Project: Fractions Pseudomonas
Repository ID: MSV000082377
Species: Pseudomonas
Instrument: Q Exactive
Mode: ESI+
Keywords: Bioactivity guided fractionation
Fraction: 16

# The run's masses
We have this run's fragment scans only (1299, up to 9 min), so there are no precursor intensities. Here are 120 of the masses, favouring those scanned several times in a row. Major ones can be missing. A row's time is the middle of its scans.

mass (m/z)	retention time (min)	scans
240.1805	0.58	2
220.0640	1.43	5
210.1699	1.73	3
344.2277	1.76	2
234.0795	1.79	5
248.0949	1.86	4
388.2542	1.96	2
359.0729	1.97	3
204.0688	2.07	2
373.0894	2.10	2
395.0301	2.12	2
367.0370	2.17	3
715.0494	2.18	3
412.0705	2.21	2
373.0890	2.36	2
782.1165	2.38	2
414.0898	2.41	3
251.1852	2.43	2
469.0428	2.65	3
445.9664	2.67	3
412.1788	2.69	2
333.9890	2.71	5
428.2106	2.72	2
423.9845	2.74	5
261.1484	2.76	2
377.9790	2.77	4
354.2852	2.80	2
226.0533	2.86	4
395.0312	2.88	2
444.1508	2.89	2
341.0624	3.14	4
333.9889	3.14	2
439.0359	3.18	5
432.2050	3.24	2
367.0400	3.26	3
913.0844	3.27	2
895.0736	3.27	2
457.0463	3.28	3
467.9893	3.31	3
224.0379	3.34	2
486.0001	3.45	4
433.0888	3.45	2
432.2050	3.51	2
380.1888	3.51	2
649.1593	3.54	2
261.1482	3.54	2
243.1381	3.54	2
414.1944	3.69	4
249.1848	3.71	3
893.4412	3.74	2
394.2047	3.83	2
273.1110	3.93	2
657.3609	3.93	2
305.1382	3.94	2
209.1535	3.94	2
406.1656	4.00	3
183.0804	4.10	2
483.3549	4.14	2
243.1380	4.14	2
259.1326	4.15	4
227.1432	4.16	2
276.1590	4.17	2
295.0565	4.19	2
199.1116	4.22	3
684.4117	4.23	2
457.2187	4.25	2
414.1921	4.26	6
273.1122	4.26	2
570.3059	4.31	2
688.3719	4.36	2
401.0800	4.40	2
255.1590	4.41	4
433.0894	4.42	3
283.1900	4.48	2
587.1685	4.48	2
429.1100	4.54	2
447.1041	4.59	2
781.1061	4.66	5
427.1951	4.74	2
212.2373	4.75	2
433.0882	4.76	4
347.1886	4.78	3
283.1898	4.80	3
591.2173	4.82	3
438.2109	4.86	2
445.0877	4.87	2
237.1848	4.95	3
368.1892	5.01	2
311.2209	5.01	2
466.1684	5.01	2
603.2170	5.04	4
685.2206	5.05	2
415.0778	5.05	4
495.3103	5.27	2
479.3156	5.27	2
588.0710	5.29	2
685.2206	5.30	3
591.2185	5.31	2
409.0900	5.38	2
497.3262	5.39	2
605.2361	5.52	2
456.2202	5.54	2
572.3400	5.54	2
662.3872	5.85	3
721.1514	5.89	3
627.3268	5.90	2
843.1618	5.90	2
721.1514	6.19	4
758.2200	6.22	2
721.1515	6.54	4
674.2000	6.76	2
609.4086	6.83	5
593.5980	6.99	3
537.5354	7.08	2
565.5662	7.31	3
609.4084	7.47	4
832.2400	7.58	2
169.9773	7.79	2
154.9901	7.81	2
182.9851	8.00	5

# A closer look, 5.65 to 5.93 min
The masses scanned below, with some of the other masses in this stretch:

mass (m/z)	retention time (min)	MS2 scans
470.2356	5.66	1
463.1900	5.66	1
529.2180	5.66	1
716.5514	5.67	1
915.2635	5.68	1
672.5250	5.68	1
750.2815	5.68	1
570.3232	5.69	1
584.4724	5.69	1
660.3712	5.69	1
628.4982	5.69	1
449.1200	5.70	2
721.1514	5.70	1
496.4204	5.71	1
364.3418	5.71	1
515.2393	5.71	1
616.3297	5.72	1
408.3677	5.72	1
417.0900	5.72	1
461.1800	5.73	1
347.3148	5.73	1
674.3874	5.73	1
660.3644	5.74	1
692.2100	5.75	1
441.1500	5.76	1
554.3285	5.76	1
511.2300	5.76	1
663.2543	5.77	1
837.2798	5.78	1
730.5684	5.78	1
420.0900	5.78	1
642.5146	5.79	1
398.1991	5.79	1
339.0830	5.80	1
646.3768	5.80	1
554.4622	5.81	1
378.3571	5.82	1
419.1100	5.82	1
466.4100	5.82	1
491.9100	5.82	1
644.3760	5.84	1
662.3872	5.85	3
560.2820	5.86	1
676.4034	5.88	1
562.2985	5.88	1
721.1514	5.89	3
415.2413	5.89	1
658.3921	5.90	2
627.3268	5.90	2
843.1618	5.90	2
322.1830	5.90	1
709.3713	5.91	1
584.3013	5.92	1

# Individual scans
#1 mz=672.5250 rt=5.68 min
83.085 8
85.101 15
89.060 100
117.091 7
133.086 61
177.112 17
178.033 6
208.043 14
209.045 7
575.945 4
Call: [M+NH4]+ of C34H70O11; a weak lead is CCCCCCCCCCCCCCOCCOCCOCCOCCOCCOCCOCCOCCOCCOCCO or something close to it. Class: Organooxygen compounds.

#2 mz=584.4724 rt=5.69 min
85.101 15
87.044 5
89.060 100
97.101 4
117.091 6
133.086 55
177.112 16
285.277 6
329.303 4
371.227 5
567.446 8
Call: [M+NH4]+ of C30H62O9; a weak lead is CCCCCCCCCCCCCCOCCOCCOCCOCCOCCOCCOCCOCCO or something close to it. Class: Organooxygen compounds.

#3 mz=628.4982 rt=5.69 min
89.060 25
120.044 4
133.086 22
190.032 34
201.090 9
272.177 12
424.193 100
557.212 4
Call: Small ions: 133.086 C6H13O3+, 89.060 C4H9O2+. Commonly read as 133.086 (polyethylene glycol unit), 89.060 (polyethylene glycol unit), though other structures fit.

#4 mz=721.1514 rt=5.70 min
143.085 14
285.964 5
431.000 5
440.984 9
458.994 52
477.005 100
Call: Small ions: 143.085 C11H11+. Tentative formulas, best first: C34H29N2O16+ 0.70.

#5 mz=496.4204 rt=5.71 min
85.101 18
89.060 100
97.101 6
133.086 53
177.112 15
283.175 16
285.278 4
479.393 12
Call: Losses from the precursor: NH3 to 479.393. [M+NH4]+ of C26H54O7; a weak lead is 3,6,9,12,15,18-Hexaoxadotriacontan-1-ol, CCCCCCCCCCCCCCOCCOCCOCCOCCOCCOCCO or something close to it. Class: Organooxygen compounds.

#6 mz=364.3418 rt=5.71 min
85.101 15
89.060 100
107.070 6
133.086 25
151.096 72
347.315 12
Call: Losses from the precursor: NH3 to 347.315. [M+NH4]+ of C20H42O4; a weak lead is 2-[2-(2-tetradecoxyethoxy)ethoxy]ethanol, CCCCCCCCCCCCCCOCCOCCOCCO or something close to it. Class: Organooxygen compounds.

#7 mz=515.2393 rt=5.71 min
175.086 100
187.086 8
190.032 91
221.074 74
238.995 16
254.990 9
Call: Tentative formulas, best first: C28H39N2O3S2+ 0.12.

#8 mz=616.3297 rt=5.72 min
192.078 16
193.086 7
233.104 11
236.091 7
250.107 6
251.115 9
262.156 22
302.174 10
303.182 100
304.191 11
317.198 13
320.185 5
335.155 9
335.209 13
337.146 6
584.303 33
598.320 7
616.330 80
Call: Losses from the precursor: CH4O to 584.303.

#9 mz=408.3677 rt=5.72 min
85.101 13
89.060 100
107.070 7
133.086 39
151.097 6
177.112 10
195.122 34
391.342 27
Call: Losses from the precursor: NH3 to 391.342. [M+NH4]+ of C22H46O5; a weak lead is 2-[2-[2-(2-tetradecoxyethoxy)ethoxy]ethoxy]ethanol, CCCCCCCCCCCCCCOCCOCCOCCOCCO or something close to it. Class: Organooxygen compounds.

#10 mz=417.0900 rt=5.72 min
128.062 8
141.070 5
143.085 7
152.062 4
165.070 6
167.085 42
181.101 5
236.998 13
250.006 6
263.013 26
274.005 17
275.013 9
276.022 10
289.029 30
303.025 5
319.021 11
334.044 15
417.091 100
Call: Best ion formula, uncertain: C25H19Cl2N2+.

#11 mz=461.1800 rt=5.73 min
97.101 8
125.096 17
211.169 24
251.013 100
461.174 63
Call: Small ions: 125.096 C8H13O+, 97.101 C7H13+. Tentative formulas, best first: C24H29O9+ 0.86.

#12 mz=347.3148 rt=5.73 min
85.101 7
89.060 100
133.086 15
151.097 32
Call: Elutes with scan 6, and the two masses fit one molecule, C20H42O4, as [M+NH4]+ there and [M+H]+ here. [M+H]+ of C20H42O4; probably 2-[2-(2-tetradecoxyethoxy)ethoxy]ethanol, CCCCCCCCCCCCCCOCCOCCOCCO or a near isomer. Class: Organooxygen compounds.

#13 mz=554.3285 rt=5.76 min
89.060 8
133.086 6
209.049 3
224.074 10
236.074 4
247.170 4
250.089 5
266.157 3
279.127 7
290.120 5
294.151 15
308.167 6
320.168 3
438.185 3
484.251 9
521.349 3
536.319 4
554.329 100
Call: Small ions: 133.086 C6H13O3+, 89.060 C4H9O2+. Commonly read as 133.086 (polyethylene glycol unit), 89.060 (polyethylene glycol unit), though other structures fit.

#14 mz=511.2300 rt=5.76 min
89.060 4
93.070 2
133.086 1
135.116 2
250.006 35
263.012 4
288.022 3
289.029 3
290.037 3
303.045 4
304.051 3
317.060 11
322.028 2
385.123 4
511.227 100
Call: Small ions: 135.116 C10H15+, 93.070 C7H9+, 89.060 C4H9O2+.

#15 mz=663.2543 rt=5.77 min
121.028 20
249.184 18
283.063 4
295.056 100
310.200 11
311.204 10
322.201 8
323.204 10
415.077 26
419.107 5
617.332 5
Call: Tentative formulas, best first: C27H43N4O13S+ 0.13.

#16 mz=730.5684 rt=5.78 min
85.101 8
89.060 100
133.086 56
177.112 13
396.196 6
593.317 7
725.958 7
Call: [M+NH4]+ of C37H76O12; a weak lead is CCCCCCCCCCCCCCCOCCOCCOCCOCCOCCOCCOCCOCCOCCOCCOCCO or something close to it.

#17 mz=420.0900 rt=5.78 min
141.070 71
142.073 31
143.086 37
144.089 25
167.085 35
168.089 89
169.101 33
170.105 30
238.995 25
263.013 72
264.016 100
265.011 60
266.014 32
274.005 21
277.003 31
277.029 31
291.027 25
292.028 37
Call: Small ions: 169.101 C13H13+, 143.086 C11H11+, 141.070 C11H9+.

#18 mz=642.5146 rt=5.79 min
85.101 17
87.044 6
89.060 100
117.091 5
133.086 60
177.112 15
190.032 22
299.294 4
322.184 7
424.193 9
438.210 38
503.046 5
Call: Best ion formula, uncertain: C33H72NO10+. The call may need more than this one scan.
Candidates for C33H68O10 [M+NH4]+, with the chance of each: CCCCCCCCCCCCCCCOCCOCCOCCOCCOCCOCCOCCOCCOCCO: 0.29; not listed: 0.71

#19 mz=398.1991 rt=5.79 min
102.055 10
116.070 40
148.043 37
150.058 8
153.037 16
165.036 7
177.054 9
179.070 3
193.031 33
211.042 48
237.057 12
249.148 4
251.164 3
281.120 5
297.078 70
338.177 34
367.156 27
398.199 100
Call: Likely formula C20H31NO5S ([M+H]+, ion C20H32NO5S+). Class: Carboxylic acids and derivatives.

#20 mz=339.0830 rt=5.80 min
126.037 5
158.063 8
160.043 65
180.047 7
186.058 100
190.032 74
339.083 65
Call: Level 3: C15H18N2O3S2 | [M+H]+ | Pyochelin Methyl Ester or isomer | COC(=O)C1CSC(C2CSC(c3ccccc3O)=N2)N1C. Compound class: Carboxylic acids and derivatives.

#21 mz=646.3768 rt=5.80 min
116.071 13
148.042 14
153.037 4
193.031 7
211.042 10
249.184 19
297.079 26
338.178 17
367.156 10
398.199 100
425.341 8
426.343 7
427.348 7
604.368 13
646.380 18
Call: Small ions: 116.071 C5H10NO2+. Tentative formulas, best first: C36H56NO7S+ 0.78. If right, neutral C36H55NO7S, [M+H]+.

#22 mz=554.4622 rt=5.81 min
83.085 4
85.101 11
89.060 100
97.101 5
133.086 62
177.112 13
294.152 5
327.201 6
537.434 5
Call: Likely formula C29H60O8 ([M+NH4]+, ion C29H64NO8+). Class: Organooxygen compounds.
Candidates for C29H60O8 [M+NH4]+, with the chance of each: CCCCCCCCCCCCCCCOCCOCCOCCOCCOCCOCCOCCO: 0.43; CC(C)CCCC(C)CCCC(C)CCOCCOCCOCCOCCOCCOCCOCCO: 0.04; not listed: 0.53

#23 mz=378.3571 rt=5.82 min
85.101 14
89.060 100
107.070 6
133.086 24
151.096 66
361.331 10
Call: Losses from the precursor: NH3 to 361.331. [M+NH4]+ of C21H44O4; a weak lead is 2-[2-(2-pentadecoxyethoxy)ethoxy]ethanol, CCCCCCCCCCCCCCCOCCOCCOCCO or something close to it. Class: Organooxygen compounds.

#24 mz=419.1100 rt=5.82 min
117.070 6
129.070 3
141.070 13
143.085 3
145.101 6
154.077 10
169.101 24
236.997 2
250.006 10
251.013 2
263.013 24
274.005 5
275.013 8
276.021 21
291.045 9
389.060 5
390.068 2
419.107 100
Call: Small ions: 169.101 C13H13+, 145.101 C11H13+, 141.070 C11H9+, 129.070 C10H9+, 117.070 C9H9+.

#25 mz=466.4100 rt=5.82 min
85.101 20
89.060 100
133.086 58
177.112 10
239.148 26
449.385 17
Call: [M+NH4]+ of C25H52O6; a weak lead is CCCCCCCCCCCCCCCOCCOCCOCCOCCOCCO or something close to it. Class: Organooxygen compounds.

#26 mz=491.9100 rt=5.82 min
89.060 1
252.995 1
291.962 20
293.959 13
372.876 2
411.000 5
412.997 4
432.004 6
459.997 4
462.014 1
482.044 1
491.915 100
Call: Reads as inorganic or metal-containing ion.

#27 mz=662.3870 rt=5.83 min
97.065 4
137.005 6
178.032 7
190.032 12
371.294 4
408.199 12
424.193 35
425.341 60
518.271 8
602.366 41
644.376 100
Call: Losses from the precursor: H2O to 644.376, C2H4O2 to 602.366. Best ion formula, uncertain: C40H56NO5S+.

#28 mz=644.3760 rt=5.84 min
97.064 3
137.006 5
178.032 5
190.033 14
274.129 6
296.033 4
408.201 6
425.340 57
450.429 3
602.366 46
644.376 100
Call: Losses from the precursor: C2H2O to 602.366. Best ion formula, uncertain: C40H54NO4S+. This ion alone may not settle the call.

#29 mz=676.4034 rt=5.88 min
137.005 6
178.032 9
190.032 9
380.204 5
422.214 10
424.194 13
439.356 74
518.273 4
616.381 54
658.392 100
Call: Losses from the precursor: H2O to 658.392, C2H4O2 to 616.381.

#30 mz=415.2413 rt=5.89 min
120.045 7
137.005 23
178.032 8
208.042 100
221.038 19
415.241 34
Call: Tentative formulas, best first: C24H35N2O2S+ 0.83. If right, neutral C24H34N2O2S, [M+H]+.

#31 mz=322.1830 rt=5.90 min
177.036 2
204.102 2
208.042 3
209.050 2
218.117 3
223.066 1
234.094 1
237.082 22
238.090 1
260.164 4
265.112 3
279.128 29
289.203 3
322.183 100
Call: Best ion formula, uncertain: C18H28NO2S+.

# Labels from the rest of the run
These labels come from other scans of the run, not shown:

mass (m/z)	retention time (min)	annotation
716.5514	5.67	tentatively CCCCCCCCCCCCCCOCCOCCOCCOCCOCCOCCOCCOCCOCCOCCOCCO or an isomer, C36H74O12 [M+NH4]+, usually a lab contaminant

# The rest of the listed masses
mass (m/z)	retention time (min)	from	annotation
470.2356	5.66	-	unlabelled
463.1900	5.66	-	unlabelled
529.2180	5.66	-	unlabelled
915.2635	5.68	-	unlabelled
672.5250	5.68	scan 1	tentatively CCCCCCCCCCCCCCOCCOCCOCCOCCOCCOCCOCCOCCOCCOCCO or an isomer, C34H70O11 [M+NH4]+, usually a lab contaminant
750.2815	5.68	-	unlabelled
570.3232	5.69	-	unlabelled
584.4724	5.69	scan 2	tentatively CCCCCCCCCCCCCCOCCOCCOCCOCCOCCOCCOCCOCCO or an isomer, C30H62O9 [M+NH4]+, usually a lab contaminant
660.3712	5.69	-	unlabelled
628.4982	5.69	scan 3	unlabelled
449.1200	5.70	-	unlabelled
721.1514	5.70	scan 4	unlabelled
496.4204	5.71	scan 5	tentatively 3,6,9,12,15,18-Hexaoxadotriacontan-1-ol or an isomer, C26H54O7 [M+NH4]+, usually a lab contaminant
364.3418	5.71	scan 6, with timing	probably [M+NH4]+ of the molecule that gives 347.3148 (likely 2-[2-(2-tetradecoxyethoxy)ethoxy]ethanol or an isomer), usually a lab contaminant
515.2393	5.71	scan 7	unlabelled
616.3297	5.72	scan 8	unlabelled
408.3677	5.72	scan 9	tentatively 2-[2-[2-(2-tetradecoxyethoxy)ethoxy]ethoxy]ethanol or an isomer, C22H46O5 [M+NH4]+, usually a lab contaminant
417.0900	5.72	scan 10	tentatively C25H19Cl2N2+
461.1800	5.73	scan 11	unlabelled
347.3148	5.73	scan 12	likely 2-[2-(2-tetradecoxyethoxy)ethoxy]ethanol or an isomer, C20H42O4 [M+H]+, usually a lab contaminant
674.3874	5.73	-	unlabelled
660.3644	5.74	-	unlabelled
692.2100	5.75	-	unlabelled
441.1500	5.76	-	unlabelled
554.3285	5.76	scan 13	unlabelled
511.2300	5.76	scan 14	unlabelled
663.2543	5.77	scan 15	unlabelled
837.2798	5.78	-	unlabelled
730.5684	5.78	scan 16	tentatively CCCCCCCCCCCCCCCOCCOCCOCCOCCOCCOCCOCCOCCOCCOCCOCCO or an isomer, C37H76O12 [M+NH4]+, usually a lab contaminant
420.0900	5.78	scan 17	unlabelled
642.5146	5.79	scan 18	tentatively C33H72NO10+
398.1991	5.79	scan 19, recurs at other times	probably C20H31NO5S [M+H]+ (perhaps background, or a peak's tail)
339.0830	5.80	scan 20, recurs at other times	tentatively Pyochelin Methyl Ester or an isomer, C15H18N2O3S2 [M+H]+ (perhaps background, or a peak's tail)
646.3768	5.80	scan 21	unlabelled
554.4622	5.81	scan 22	probably C29H60O8 [M+NH4]+
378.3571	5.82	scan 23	tentatively 2-[2-(2-pentadecoxyethoxy)ethoxy]ethanol or an isomer, C21H44O4 [M+NH4]+, usually a lab contaminant
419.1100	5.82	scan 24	unlabelled
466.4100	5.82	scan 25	tentatively CCCCCCCCCCCCCCCOCCOCCOCCOCCOCCO or an isomer, C25H52O6 [M+NH4]+, usually a lab contaminant
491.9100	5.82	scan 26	probably an inorganic or metal-containing ion
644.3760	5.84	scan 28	tentatively C40H54NO4S+
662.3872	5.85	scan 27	tentatively C40H56NO5S+
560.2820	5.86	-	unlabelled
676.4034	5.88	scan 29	unlabelled
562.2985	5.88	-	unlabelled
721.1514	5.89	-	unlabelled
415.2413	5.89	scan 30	unlabelled
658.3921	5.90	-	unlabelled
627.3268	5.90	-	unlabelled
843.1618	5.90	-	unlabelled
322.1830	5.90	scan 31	tentatively C18H28NO2S+
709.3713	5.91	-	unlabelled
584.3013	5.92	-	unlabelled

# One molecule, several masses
- At 5.73 min, 2 masses probably come from one molecule, likely 2-[2-(2-tetradecoxyethoxy)ethoxy]ethanol or an isomer (C20H42O4), usually a lab contaminant: 347.3148 [M+H]+ and 364.3418 [M+NH4]+.